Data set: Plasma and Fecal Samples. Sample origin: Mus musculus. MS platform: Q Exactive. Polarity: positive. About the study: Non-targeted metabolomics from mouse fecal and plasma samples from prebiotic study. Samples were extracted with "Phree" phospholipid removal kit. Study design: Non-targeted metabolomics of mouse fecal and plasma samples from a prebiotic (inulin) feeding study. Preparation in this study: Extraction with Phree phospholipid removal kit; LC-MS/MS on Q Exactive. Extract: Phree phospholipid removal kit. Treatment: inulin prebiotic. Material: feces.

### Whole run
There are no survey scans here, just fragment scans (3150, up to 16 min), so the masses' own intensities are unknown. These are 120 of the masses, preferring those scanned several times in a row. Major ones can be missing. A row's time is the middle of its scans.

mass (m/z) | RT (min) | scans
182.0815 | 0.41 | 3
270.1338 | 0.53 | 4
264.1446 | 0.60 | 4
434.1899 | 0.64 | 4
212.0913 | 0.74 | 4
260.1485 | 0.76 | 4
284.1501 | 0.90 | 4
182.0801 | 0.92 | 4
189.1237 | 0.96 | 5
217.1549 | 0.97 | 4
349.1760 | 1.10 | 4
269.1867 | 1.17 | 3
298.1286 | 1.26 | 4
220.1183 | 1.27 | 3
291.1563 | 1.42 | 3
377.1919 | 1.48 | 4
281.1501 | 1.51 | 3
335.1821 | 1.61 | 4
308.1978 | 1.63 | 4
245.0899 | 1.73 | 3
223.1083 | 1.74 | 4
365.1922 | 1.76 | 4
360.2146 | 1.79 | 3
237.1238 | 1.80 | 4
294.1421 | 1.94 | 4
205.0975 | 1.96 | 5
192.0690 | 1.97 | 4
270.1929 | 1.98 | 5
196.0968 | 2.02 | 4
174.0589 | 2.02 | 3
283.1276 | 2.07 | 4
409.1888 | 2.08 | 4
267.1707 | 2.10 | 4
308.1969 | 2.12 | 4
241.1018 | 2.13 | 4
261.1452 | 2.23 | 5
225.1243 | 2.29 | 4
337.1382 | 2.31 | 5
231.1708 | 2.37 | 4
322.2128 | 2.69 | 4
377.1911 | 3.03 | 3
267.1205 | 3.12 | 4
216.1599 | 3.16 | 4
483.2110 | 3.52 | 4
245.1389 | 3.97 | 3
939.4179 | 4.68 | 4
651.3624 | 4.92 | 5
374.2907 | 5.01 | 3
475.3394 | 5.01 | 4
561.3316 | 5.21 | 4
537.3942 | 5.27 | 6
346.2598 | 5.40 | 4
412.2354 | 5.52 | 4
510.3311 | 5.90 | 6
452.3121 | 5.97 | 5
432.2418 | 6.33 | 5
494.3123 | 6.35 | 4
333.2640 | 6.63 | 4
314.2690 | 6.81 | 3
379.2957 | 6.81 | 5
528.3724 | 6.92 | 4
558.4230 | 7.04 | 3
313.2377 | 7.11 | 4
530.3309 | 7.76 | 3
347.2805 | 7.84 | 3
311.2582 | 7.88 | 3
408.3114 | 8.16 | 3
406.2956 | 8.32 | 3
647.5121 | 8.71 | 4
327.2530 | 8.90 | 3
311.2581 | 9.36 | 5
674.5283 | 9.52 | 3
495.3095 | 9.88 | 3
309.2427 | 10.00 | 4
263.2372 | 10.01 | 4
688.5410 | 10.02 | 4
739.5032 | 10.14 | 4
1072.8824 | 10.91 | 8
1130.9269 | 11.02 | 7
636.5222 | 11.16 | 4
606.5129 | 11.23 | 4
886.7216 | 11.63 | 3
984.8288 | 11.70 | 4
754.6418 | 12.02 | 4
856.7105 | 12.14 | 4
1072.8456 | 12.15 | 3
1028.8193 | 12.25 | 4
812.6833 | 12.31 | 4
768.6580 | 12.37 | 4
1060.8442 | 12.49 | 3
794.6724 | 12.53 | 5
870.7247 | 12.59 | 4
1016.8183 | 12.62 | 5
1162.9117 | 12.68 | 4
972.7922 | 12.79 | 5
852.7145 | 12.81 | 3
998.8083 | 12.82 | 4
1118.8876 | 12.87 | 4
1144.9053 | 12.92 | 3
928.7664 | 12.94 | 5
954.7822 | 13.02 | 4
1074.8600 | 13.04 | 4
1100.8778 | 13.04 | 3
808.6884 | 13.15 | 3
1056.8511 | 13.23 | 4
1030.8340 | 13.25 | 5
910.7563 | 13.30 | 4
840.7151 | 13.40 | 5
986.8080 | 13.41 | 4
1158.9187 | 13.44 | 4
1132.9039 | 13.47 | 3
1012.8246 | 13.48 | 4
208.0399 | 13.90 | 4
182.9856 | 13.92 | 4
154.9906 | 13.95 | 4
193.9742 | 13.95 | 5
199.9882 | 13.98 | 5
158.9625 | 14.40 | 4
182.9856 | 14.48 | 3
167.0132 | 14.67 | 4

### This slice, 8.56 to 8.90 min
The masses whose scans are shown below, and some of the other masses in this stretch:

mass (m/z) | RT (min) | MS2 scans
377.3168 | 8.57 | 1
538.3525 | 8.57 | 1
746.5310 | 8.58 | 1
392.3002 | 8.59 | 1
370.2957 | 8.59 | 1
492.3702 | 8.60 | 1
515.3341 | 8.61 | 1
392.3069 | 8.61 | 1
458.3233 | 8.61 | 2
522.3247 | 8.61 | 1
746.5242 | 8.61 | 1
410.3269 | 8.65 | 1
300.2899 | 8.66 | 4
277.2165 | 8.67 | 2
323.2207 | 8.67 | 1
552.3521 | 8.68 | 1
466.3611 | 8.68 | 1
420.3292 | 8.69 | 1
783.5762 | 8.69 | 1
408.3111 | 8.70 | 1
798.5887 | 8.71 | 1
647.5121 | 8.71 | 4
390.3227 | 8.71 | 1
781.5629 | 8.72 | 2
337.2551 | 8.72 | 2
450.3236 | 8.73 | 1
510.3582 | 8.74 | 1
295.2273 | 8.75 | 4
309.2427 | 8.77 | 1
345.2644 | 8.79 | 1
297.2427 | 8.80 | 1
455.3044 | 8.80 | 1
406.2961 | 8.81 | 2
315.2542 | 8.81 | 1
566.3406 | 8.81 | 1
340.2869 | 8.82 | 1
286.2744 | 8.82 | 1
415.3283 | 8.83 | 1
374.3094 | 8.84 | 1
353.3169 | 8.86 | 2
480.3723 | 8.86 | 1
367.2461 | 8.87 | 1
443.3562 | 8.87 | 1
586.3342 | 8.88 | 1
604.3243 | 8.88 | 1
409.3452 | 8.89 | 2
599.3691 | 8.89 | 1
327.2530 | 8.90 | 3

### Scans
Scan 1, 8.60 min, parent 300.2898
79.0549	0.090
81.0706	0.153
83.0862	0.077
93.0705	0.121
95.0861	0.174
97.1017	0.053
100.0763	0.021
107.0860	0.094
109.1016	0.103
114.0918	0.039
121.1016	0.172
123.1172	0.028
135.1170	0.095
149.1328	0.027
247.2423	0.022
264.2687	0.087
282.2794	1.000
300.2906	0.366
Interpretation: Ion C18H38NO2+, likely [M+H]+ of C18H37NO2; structure open.
Peak formulas, by exact mass: 300.2906: precursor; 282.2794: C18H36NO+ (loss of H2O); 264.2687: C18H34N+ (loss of 2 H2O); 135.1170: C10H15+; 121.1016: C9H13+; 109.1016: C8H13+; 107.0860: C8H11+; 97.1017: C7H13+; 95.0861: C7H11+; 93.0705: C7H9+; 83.0862: C6H11+; 81.0706: C6H9+; 79.0549: C6H7+

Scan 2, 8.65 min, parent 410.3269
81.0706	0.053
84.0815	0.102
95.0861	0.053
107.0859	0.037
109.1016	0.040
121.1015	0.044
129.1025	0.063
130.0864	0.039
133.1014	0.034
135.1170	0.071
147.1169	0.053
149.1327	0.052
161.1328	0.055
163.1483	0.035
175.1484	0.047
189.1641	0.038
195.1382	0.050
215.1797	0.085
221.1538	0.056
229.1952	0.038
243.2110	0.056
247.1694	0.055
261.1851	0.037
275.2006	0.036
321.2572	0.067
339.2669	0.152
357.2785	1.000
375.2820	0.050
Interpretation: Ion formula C24H44NO4+; adduct and structure open. Likely class: Steroids and steroid derivatives.
Peak formulas, by exact mass: 357.2785: C24H37O2+ (loss of 2 H2O + NH3); 321.2572: C24H33+; 221.1538: C14H21O2+ (loss of C10H23NO2); 215.1797: C16H23+; 195.1382: C12H19O2+; 175.1484: C13H19+; 161.1328: C12H17+; 149.1327: C11H17+; 147.1169: C11H15+; 135.1170: C10H15+; 121.1015: C9H13+; 109.1016: C8H13+; 95.0861: C7H11+; 81.0706: C6H9+

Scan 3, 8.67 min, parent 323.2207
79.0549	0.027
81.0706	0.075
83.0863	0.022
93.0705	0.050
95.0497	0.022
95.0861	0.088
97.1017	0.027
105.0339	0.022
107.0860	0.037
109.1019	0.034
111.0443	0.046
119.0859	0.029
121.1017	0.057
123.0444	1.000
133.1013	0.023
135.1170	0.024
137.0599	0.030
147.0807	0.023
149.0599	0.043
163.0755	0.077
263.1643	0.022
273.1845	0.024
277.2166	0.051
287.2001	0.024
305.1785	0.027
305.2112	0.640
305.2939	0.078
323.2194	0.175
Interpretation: Ion formula C19H31O4+; adduct and structure open.
Peak formulas, by exact mass: 323.2194: precursor; 305.2112: C19H29O3+ (loss of H2O); 277.2166: C18H29O2+ (loss of CH2O2); 163.0755: C10H11O2+ (loss of C9H20O2); 149.0599: C9H9O2+ (loss of C10H22O2); 123.0444: C7H7O2+; 121.1017: C9H13+; 111.0443: C6H7O2+; 95.0861: C7H11+; 93.0705: C7H9+; 81.0706: C6H9+

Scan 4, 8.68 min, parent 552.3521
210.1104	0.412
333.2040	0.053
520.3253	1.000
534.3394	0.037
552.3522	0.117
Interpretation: Ion C28H51NNaO8+, likely [M+Na]+ of C28H51NO8; structure open.
Peak formulas, by exact mass: 552.3522: precursor; 520.3253: C27H47NNaO7+ (loss of CH4O); 333.2040: C18H30NaO4+; 210.1104: C9H17NNaO3+

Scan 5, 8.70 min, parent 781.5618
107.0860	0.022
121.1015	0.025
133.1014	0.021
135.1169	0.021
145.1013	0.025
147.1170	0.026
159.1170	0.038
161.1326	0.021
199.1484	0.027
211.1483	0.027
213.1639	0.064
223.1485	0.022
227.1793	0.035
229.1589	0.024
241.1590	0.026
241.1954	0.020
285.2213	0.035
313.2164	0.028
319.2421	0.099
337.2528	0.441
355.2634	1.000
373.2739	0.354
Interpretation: Ion formula C48H77O8+; adduct and structure open.
Peak formulas, by exact mass: 373.2739: C24H37O3+; 355.2634: C24H35O2+; 337.2528: C24H33O+; 319.2421: C24H31+; 213.1639: C16H21+

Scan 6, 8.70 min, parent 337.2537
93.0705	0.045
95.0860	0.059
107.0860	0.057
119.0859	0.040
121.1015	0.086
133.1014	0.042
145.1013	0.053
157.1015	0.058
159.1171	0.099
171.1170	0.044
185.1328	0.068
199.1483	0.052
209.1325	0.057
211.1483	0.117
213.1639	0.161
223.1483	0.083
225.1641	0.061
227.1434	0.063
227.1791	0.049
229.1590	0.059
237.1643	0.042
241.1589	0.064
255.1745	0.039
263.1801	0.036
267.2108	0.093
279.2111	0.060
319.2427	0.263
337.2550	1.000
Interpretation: Ion formula C24H33O+; adduct and structure open.
Peak formulas, by exact mass: 337.2550: precursor; 319.2427: C24H31+ (loss of H2O); 279.2111: C21H27+ (loss of C3H6O); 267.2108: C20H27+ (loss of C4H6O); 263.1801: C20H23+ (loss of C4H10O); 255.1745: C18H23O+ (loss of C6H10); 241.1589: C17H21O+ (loss of C7H12); 237.1643: C18H21+ (loss of C6H12O); 229.1590: C16H21O+ (loss of C8H12); 227.1791: C17H23+ (loss of C7H10O); 227.1434: C16H19O+ (loss of C8H14); 225.1641: C17H21+ (loss of C7H12O); 223.1483: C17H19+ (loss of C7H14O); 213.1639: C16H21+ (loss of C8H12O); 211.1483: C16H19+ (loss of C8H14O); 209.1325: C16H17+ (loss of C8H16O); 199.1483: C15H19+ (loss of C9H14O); 185.1328: C14H17+ (loss of C10H16O); 171.1170: C13H15+ (loss of C11H18O); 159.1171: C12H15+ (loss of C12H18O); 157.1015: C12H13+ (loss of C12H20O); 145.1013: C11H13+ (loss of C13H20O); 133.1014: C10H13+; 121.1015: C9H13+; 119.0859: C9H11+; 107.0860: C8H11+; 95.0860: C7H11+; 93.0705: C7H9+

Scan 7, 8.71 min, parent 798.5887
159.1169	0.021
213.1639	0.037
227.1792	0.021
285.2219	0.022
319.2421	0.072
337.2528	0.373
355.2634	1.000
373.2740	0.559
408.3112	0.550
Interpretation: [2M+NH4]+ of C24H38O4; a weak lead is 7alpha-hydroxy-3-oxo-5beta-cholan-24-oate, CC(CCC(=O)O)C1CCC2C3C(O)CC4CC(=O)CCC4(C)C3CCC12C or something close to it. Likely class: Steroids and steroid derivatives. This ion alone may not settle the call.
Peak formulas, by exact mass: 408.3112: C24H42NO4+; 373.2740: C24H37O3+; 355.2634: C24H35O2+; 337.2528: C24H33O+; 319.2421: C24H31+

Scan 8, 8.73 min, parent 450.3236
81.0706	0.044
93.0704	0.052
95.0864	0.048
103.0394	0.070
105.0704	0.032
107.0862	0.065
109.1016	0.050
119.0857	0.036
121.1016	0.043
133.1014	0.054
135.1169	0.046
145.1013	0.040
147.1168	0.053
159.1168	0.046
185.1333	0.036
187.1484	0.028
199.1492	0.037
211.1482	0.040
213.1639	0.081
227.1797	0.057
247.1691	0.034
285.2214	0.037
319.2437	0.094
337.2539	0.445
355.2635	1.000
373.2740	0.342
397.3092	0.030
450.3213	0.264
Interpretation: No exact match. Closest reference: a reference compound, CC(CCC(=O)O)C1CCC2C3C(O)CC4CC(NCC(=O)O)CCC4(C)C3CC(O)C12C ([M+H]+ 466.3163), shifted by -15.9949 (-O). So [M+H]+ of C26H43NO5. The scaffold is a hypothesis.
Peak formulas, by exact mass: 450.3213: precursor; 373.2740: C24H37O3+ (loss of C2H7NO2); 355.2635: C24H35O2+; 337.2539: C24H33O+; 319.2437: C24H31+; 247.1691: C16H23O2+; 227.1797: C17H23+; 213.1639: C16H21+; 211.1482: C16H19+; 199.1492: C15H19+; 187.1484: C14H19+; 185.1333: C14H17+; 159.1168: C12H15+; 147.1168: C11H15+; 145.1013: C11H13+; 135.1169: C10H15+; 133.1014: C10H13+; 121.1016: C9H13+; 119.0857: C9H11+; 109.1016: C8H13+; 107.0862: C8H11+; 105.0704: C8H9+; 95.0864: C7H11+; 93.0704: C7H9+; 81.0706: C6H9+

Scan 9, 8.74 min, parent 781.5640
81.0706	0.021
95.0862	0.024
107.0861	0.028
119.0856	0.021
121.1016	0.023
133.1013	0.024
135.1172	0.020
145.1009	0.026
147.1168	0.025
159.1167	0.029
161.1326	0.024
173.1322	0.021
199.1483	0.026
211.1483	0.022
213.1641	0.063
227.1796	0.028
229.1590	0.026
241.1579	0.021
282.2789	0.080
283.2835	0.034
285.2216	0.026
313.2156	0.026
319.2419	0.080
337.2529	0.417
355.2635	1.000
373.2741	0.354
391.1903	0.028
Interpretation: Appears at about the same time as scan 7, and the two masses fit one molecule, C24H38O4, as [2M+NH4]+ there and [2M+H]+ here. The ion is then C48H77O8+.
Peak formulas, by exact mass: 373.2741: C24H37O3+; 355.2635: C24H35O2+; 337.2529: C24H33O+; 319.2419: C24H31+; 213.1641: C16H21+

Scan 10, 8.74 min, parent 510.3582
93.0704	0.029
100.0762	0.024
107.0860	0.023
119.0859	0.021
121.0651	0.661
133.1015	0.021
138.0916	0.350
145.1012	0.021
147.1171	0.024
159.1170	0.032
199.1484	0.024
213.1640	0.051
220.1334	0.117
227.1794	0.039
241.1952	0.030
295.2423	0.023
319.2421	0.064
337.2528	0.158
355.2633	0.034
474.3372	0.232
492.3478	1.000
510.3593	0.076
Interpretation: Ion C32H48NO4+, likely [M+H]+ of C32H47NO4; structure open. Likely class: Steroids and steroid derivatives.
Peak formulas, by exact mass: 510.3593: precursor; 492.3478: C32H46NO3+ (loss of H2O); 474.3372: C32H44NO2+ (loss of 2 H2O); 337.2528: C24H33O+ (loss of C8H15NO3); 319.2421: C24H31+ (loss of C8H17NO4); 220.1334: C13H18NO2+; 213.1640: C16H21+; 138.0916: C8H12NO+; 121.0651: C8H9O+

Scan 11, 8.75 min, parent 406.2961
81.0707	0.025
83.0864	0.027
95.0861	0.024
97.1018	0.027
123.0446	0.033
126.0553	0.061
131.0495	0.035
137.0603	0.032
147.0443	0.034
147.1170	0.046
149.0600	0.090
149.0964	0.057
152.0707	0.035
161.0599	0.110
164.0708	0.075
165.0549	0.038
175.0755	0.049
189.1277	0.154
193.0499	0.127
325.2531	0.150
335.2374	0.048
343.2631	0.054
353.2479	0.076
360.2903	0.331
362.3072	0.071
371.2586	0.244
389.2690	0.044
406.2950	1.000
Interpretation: Ion formula C24H40NO4+; adduct and structure open.
Chance of each structure: CCCCCCCCCCC=CCCCNC(Cc1ccc(O)c(O)c1)C(=O)O as [M+H]+ (in silico) (9%); 3,12-Diketocholanic acid, CC(CCC(=O)O)C1CCC2C3CCC4CC(=O)CCC4(C)C3CC(=O)C12C as [M+NH4]+ (4%); none of these (87%)
Peak formulas, by exact mass: 406.2950: precursor; 389.2690: C24H37O4+ (loss of NH3); 371.2586: C24H35O3+ (loss of H2O + NH3); 362.3072: C23H40NO2+ (loss of CO2); 360.2903: C23H38NO2+ (loss of CH2O2); 353.2479: C24H33O2+ (loss of 2 H2O + NH3); 343.2631: C23H35O2+ (loss of CH5NO2); 335.2374: C24H31O+; 325.2531: C23H33O+; 193.0499: C10H9O4+; 189.1277: C13H17O+; 175.0755: C11H11O2+; 165.0549: C9H9O3+; 164.0708: C9H10NO2+; 161.0599: C10H9O2+; 152.0707: C8H10NO2+; 149.0964: C10H13O+; 149.0600: C9H9O2+; 147.1170: C11H15+; 147.0443: C9H7O2+; 137.0603: C8H9O2+; 131.0495: C9H7O+; 126.0553: C6H8NO2+; 123.0446: C7H7O2+; 97.1018: C7H13+; 95.0861: C7H11+; 83.0864: C6H11+; 81.0707: C6H9+

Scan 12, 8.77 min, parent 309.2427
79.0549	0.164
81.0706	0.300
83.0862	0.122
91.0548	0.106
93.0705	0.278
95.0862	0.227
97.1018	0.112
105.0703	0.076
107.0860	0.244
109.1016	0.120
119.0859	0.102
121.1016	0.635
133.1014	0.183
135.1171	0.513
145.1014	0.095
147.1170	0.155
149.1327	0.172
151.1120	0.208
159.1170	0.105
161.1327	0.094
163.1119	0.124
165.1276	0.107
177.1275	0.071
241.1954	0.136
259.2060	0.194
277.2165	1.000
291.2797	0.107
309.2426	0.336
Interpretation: Ion formula C19H33O3+; adduct and structure open.
Peak formulas, by exact mass: 309.2426: precursor; 277.2165: C18H29O2+ (loss of CH4O); 259.2060: C18H27O+; 241.1954: C18H25+; 177.1275: C12H17O+ (loss of C7H16O2); 165.1276: C11H17O+ (loss of C8H16O2); 163.1119: C11H15O+ (loss of C8H18O2); 161.1327: C12H17+ (loss of C7H16O3); 159.1170: C12H15+; 151.1120: C10H15O+ (loss of C9H18O2); 149.1327: C11H17+ (loss of C8H16O3); 147.1170: C11H15+ (loss of C8H18O3); 145.1014: C11H13+; 135.1171: C10H15+ (loss of C9H18O3); 133.1014: C10H13+ (loss of C9H20O3); 121.1016: C9H13+ (loss of C10H20O3); 119.0859: C9H11+ (loss of C10H22O3); 109.1016: C8H13+; 107.0860: C8H11+; 105.0703: C8H9+; 97.1018: C7H13+; 95.0862: C7H11+; 93.0705: C7H9+; 91.0548: C7H7+; 83.0862: C6H11+; 81.0706: C6H9+; 79.0549: C6H7+

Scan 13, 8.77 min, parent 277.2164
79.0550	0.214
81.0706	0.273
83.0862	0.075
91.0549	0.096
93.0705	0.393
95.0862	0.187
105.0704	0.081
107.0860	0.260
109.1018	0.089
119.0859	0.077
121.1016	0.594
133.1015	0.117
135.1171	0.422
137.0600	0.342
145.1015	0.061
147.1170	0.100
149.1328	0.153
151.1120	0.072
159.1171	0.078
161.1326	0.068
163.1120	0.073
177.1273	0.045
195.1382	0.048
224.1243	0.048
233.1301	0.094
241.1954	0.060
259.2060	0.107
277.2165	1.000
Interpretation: Ion formula C18H29O2+; adduct and structure open. Likely class: Fatty Acyls.
Peak formulas, by exact mass: 277.2165: precursor; 259.2060: C18H27O+ (loss of H2O); 241.1954: C18H25+ (loss of 2 H2O); 195.1382: C12H19O2+ (loss of C6H10); 177.1273: C12H17O+ (loss of C6H12O); 163.1120: C11H15O+ (loss of C7H14O); 161.1326: C12H17+ (loss of C6H12O2); 159.1171: C12H15+ (loss of C6H14O2); 151.1120: C10H15O+ (loss of C8H14O); 149.1328: C11H17+ (loss of C7H12O2); 147.1170: C11H15+ (loss of C7H14O2); 145.1015: C11H13+ (loss of C7H16O2); 137.0600: C8H9O2+ (loss of C10H20); 135.1171: C10H15+ (loss of C8H14O2); 133.1015: C10H13+ (loss of C8H16O2); 121.1016: C9H13+ (loss of C9H16O2); 119.0859: C9H11+ (loss of C9H18O2); 109.1018: C8H13+ (loss of C10H16O2); 107.0860: C8H11+ (loss of C10H18O2); 105.0704: C8H9+ (loss of C10H20O2); 95.0862: C7H11+ (loss of C11H18O2); 93.0705: C7H9+ (loss of C11H20O2); 91.0549: C7H7+ (loss of C11H22O2); 83.0862: C6H11+ (loss of C12H18O2); 81.0706: C6H9+ (loss of C12H20O2); 79.0550: C6H7+ (loss of C12H22O2)

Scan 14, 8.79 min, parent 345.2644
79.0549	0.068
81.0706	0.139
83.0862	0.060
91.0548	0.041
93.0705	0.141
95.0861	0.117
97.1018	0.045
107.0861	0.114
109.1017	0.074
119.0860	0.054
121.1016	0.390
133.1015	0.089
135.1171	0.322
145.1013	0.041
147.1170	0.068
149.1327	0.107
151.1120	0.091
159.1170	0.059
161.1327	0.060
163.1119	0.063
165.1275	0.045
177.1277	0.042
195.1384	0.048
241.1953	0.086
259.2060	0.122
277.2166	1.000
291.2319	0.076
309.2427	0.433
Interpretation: Ion C19H37O5+, likely [M+H]+ of C19H36O5; structure open. Likely class: Fatty Acyls.
Peak formulas, by exact mass: 309.2427: C19H33O3+ (loss of 2 H2O); 291.2319: C19H31O2+ (loss of 3 H2O); 277.2166: C18H29O2+; 259.2060: C18H27O+; 241.1953: C18H25+; 177.1277: C12H17O+; 165.1275: C11H17O+; 163.1119: C11H15O+; 161.1327: C12H17+; 159.1170: C12H15+; 151.1120: C10H15O+; 149.1327: C11H17+; 147.1170: C11H15+; 145.1013: C11H13+; 135.1171: C10H15+; 133.1015: C10H13+; 121.1016: C9H13+; 119.0860: C9H11+; 109.1017: C8H13+; 107.0861: C8H11+; 97.1018: C7H13+; 95.0861: C7H11+; 93.0705: C7H9+; 91.0548: C7H7+; 83.0862: C6H11+; 81.0706: C6H9+; 79.0549: C6H7+

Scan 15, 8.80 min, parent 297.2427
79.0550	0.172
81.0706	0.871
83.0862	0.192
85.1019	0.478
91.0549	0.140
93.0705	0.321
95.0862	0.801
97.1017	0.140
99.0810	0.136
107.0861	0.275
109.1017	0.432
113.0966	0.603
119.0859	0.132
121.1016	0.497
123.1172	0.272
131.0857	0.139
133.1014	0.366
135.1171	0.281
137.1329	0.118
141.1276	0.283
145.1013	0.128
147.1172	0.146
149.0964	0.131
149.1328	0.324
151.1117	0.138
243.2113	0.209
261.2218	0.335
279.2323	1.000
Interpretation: Ion formula C18H33O3+; adduct and structure open.
Peak formulas, by exact mass: 279.2323: C18H31O2+ (loss of H2O); 261.2218: C18H29O+ (loss of 2 H2O); 243.2113: C18H27+ (loss of 3 H2O); 151.1117: C10H15O+ (loss of C8H18O2); 149.1328: C11H17+ (loss of C7H16O3); 149.0964: C10H13O+; 147.1172: C11H15+; 145.1013: C11H13+; 141.1276: C9H17O+ (loss of C9H16O2); 137.1329: C10H17+ (loss of C8H16O3); 135.1171: C10H15+ (loss of C8H18O3); 133.1014: C10H13+; 131.0857: C10H11+; 123.1172: C9H15+ (loss of C9H18O3); 121.1016: C9H13+ (loss of C9H20O3); 119.0859: C9H11+; 113.0966: C7H13O+ (loss of C11H20O2); 109.1017: C8H13+ (loss of C10H20O3); 107.0861: C8H11+ (loss of C10H22O3); 99.0810: C6H11O+ (loss of C12H22O2); 97.1017: C7H13+; 95.0862: C7H11+; 93.0705: C7H9+; 91.0549: C7H7+; 85.1019: C6H13+; 83.0862: C6H11+; 81.0706: C6H9+; 79.0550: C6H7+

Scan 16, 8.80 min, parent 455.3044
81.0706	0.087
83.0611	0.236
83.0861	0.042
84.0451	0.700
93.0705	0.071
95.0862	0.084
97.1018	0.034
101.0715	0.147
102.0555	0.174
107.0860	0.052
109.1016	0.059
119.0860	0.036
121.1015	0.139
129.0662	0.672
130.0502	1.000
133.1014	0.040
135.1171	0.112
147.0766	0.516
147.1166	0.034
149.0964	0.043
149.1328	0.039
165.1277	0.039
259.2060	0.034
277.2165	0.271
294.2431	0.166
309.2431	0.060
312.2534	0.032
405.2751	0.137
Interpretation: Fragments with one fitting formula: 147.0766 C5H11N2O3+, 135.1171 C10H15+, 130.0502 C5H8NO3+, 129.0662 C5H9N2O2+, 121.1015 C9H13+, 109.1016 C8H13+, 107.0860 C8H11+, 102.0555 C4H8NO2+, 101.0715 C4H9N2O+, 95.0862 C7H11+, 93.0705 C7H9+, 84.0451 C4H6NO+, 83.0611 C4H7N2+, 81.0706 C6H9+. Commonly read as 84.0451 (glutamate or glutamine fragment), though other structures fit.

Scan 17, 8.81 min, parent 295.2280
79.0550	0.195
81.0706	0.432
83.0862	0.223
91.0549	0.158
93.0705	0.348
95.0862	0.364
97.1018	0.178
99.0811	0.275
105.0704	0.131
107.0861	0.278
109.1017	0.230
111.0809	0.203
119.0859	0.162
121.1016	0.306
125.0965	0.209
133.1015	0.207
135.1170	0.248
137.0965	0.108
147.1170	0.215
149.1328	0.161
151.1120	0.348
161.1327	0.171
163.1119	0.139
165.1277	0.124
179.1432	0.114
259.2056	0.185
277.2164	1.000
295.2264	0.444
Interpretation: Ion formula C18H31O3+; adduct and structure open.
Peak formulas, by exact mass: 295.2264: precursor; 277.2164: C18H29O2+ (loss of H2O); 259.2056: C18H27O+ (loss of 2 H2O); 179.1432: C12H19O+ (loss of C6H12O2); 165.1277: C11H17O+ (loss of C7H14O2); 163.1119: C11H15O+ (loss of C7H16O2); 161.1327: C12H17+ (loss of C6H14O3); 151.1120: C10H15O+ (loss of C8H16O2); 149.1328: C11H17+ (loss of C7H14O3); 147.1170: C11H15+ (loss of C7H16O3); 137.0965: C9H13O+ (loss of C9H18O2); 135.1170: C10H15+ (loss of C8H16O3); 133.1015: C10H13+ (loss of C8H18O3); 125.0965: C8H13O+ (loss of C10H18O2); 121.1016: C9H13+ (loss of C9H18O3); 119.0859: C9H11+ (loss of C9H20O3); 111.0809: C7H11O+ (loss of C11H20O2); 109.1017: C8H13+ (loss of C10H18O3); 107.0861: C8H11+ (loss of C10H20O3); 105.0704: C8H9+ (loss of C10H22O3); 99.0811: C6H11O+ (loss of C12H20O2); 97.1018: C7H13+ (loss of C11H18O3); 95.0862: C7H11+; 93.0705: C7H9+; 91.0549: C7H7+; 83.0862: C6H11+; 81.0706: C6H9+; 79.0550: C6H7+

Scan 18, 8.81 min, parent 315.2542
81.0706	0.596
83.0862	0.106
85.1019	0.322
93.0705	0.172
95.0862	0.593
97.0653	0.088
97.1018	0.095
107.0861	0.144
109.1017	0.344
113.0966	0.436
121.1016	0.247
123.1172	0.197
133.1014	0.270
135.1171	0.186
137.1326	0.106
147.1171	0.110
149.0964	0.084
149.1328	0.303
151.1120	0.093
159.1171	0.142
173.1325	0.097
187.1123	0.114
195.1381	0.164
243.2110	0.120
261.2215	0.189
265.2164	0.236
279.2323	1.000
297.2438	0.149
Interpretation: Ion C18H35O4+, likely [M+H]+ of C18H34O4; structure open.
Chance of each structure for C18H34O4 [M+H]+: 18-hydroxy-(9,10)-epoxy-octadecanoate, O=C(O)CCCCCCCC1OC1CCCCCCCCO (10%); none of these (90%)
Peak formulas, by exact mass: 297.2438: C18H33O3+ (loss of H2O); 279.2323: C18H31O2+ (loss of 2 H2O); 265.2164: C17H29O2+; 261.2215: C18H29O+ (loss of 3 H2O); 243.2110: C18H27+; 173.1325: C13H17+; 159.1171: C12H15+; 151.1120: C10H15O+; 149.1328: C11H17+; 149.0964: C10H13O+; 147.1171: C11H15+; 137.1326: C10H17+ (loss of C8H18O4); 135.1171: C10H15+; 133.1014: C10H13+; 123.1172: C9H15+ (loss of C9H20O4); 121.1016: C9H13+; 113.0966: C7H13O+; 109.1017: C8H13+; 107.0861: C8H11+; 97.1018: C7H13+; 97.0653: C6H9O+; 95.0862: C7H11+; 93.0705: C7H9+; 85.1019: C6H13+; 83.0862: C6H11+; 81.0706: C6H9+

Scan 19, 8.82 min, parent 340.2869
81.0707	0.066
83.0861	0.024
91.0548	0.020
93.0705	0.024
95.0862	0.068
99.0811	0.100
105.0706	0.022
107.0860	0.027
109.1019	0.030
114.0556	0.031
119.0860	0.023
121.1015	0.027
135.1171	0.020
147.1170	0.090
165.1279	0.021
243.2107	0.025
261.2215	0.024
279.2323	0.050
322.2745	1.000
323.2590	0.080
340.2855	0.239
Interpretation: Ion formula C20H38NO3+; adduct and structure open.
Peak formulas, by exact mass: 340.2855: precursor; 323.2590: C20H35O3+ (loss of NH3); 322.2745: C20H36NO2+ (loss of H2O); 279.2323: C18H31O2+ (loss of C2H7NO); 147.1170: C11H15+; 99.0811: C6H11O+; 95.0862: C7H11+; 81.0707: C6H9+

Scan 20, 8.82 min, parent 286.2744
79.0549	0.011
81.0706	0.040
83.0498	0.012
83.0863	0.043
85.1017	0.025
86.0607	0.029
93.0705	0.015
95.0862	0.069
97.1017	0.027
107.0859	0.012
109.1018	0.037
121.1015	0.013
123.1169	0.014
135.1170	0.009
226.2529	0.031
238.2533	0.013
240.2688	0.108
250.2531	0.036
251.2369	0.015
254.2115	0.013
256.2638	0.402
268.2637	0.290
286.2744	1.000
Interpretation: Ion formula C17H36NO2+; adduct and structure open.
Peak formulas, by exact mass: 286.2744: precursor; 268.2637: C17H34NO+ (loss of H2O); 256.2638: C16H34NO+ (loss of CH2O); 250.2531: C17H32N+ (loss of 2 H2O); 240.2688: C16H34N+ (loss of CH2O2); 226.2529: C15H32N+ (loss of C2H4O2); 109.1018: C8H13+; 97.1017: C7H13+ (loss of C10H23NO2); 95.0862: C7H11+; 86.0607: C4H8NO+; 85.1017: C6H13+; 83.0863: C6H11+; 81.0706: C6H9+

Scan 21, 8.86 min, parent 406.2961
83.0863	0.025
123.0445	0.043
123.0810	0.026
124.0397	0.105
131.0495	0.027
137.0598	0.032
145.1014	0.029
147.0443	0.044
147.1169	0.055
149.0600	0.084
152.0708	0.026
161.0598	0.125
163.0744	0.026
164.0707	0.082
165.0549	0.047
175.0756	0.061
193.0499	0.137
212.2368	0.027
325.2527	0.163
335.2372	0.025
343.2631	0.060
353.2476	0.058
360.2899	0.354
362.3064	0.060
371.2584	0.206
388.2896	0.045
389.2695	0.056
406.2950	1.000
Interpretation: Ion formula C24H40NO4+; adduct and structure open.
Peak formulas, by exact mass: 406.2950: precursor; 389.2695: C24H37O4+ (loss of NH3); 371.2584: C24H35O3+ (loss of H2O + NH3); 362.3064: C23H40NO2+ (loss of CO2); 360.2899: C23H38NO2+ (loss of CH2O2); 353.2476: C24H33O2+ (loss of 2 H2O + NH3); 343.2631: C23H35O2+ (loss of CH5NO2); 335.2372: C24H31O+; 325.2527: C23H33O+; 212.2368: C14H30N+ (loss of C10H10O4); 193.0499: C10H9O4+; 175.0756: C11H11O2+; 165.0549: C9H9O3+; 164.0707: C9H10NO2+; 161.0598: C10H9O2+; 152.0708: C8H10NO2+; 149.0600: C9H9O2+; 147.1169: C11H15+; 147.0443: C9H7O2+; 145.1014: C11H13+; 137.0598: C8H9O2+; 131.0495: C9H7O+; 124.0397: C6H6NO2+; 123.0810: C8H11O+; 123.0445: C7H7O2+; 83.0863: C6H11+

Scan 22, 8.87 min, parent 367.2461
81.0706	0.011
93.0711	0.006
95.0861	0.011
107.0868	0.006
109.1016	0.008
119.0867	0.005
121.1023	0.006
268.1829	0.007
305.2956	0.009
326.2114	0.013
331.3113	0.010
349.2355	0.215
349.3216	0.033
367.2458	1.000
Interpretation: Elutes with scan 14, and together they fit one molecule, C19H36O5, as [M+H]+ there and [M+Na]+ here. Likely bempedoic acid, CC(C)(CCCCCC(O)CCCCCC(C)(C)C(=O)O)C(=O)O or a close isomer (C19H36O5, [M+Na]+). Likely class: Fatty Acyls.
Peak formulas, by exact mass: 367.2458: precursor; 349.2355: C19H34NaO4+ (loss of H2O); 95.0861: C7H11+; 81.0706: C6H9+

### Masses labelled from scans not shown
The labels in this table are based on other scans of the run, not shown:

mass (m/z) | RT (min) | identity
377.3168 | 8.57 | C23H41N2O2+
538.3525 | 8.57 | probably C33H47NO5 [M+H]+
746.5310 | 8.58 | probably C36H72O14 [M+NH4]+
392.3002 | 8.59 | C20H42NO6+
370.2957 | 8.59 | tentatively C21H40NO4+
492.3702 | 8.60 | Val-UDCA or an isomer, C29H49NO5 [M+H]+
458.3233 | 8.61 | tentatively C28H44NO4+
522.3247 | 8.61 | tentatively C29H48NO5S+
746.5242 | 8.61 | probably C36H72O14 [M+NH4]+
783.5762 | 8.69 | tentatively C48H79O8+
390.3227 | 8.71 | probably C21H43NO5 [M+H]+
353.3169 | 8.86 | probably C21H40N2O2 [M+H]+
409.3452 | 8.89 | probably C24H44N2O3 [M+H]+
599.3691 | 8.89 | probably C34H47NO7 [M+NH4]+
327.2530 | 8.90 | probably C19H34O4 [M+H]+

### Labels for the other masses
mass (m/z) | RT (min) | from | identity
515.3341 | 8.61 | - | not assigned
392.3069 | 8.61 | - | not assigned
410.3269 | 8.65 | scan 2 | C24H44NO4+
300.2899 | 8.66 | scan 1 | probably C18H37NO2 [M+H]+
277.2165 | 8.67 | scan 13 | C18H29O2+
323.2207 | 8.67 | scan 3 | C19H31O4+
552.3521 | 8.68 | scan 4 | probably C28H51NO8 [M+Na]+
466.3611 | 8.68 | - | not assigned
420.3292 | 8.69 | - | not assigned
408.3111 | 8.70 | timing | probably [M+NH4]+ of the molecule that gives 798.5887 (tentatively 7alpha-hydroxy-3-oxo-5beta-cholan-24-oate or an isomer)
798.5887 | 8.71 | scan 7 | tentatively 7alpha-hydroxy-3-oxo-5beta-cholan-24-oate or an isomer, C24H38O4 [2M+NH4]+
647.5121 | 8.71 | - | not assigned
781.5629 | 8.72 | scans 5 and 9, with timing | probably [2M+H]+ of the molecule that gives 798.5887 (tentatively 7alpha-hydroxy-3-oxo-5beta-cholan-24-oate or an isomer)
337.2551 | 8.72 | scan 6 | C24H33O+
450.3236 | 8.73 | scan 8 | probably C26H43NO5 [M+H]+
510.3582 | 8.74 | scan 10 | probably C32H47NO4 [M+H]+
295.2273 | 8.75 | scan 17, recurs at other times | C18H31O3+ (perhaps background, or a peak's tail)
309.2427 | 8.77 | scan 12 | C19H33O3+
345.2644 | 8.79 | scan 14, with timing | probably [M+H]+ of the molecule that gives 367.2461 (likely bempedoic acid or an isomer)
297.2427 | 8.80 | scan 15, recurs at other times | C18H33O3+ (perhaps background, or a peak's tail)
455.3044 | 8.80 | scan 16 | not assigned
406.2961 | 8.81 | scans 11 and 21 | C24H40NO4+
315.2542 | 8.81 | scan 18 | probably C18H34O4 [M+H]+
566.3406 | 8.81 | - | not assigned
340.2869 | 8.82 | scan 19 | C20H38NO3+
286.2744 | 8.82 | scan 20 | C17H36NO2+
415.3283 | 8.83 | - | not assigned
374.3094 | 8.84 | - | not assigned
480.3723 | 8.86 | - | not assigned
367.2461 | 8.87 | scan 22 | likely bempedoic acid or an isomer, C19H36O5 [M+Na]+
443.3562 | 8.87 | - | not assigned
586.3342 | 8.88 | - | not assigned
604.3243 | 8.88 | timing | probably [M+Na]+ of the molecule that gives 599.3691 (C34H47NO7)

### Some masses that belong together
- At 8.71 min, 3 masses probably come from one molecule, tentatively 7alpha-hydroxy-3-oxo-5beta-cholan-24-oate or an isomer (C24H38O4): 798.5887 [2M+NH4]+, 408.3111 [M+NH4]+ and 781.5629 [2M+H]+.
- At 8.87 min, 2 masses probably come from one molecule, likely bempedoic acid or an isomer (C19H36O5): 367.2461 [M+Na]+ and 345.2644 [M+H]+.
- At 8.89 min, 2 masses probably come from one molecule, C34H47NO7: 599.3691 [M+NH4]+ and 604.3243 [M+Na]+.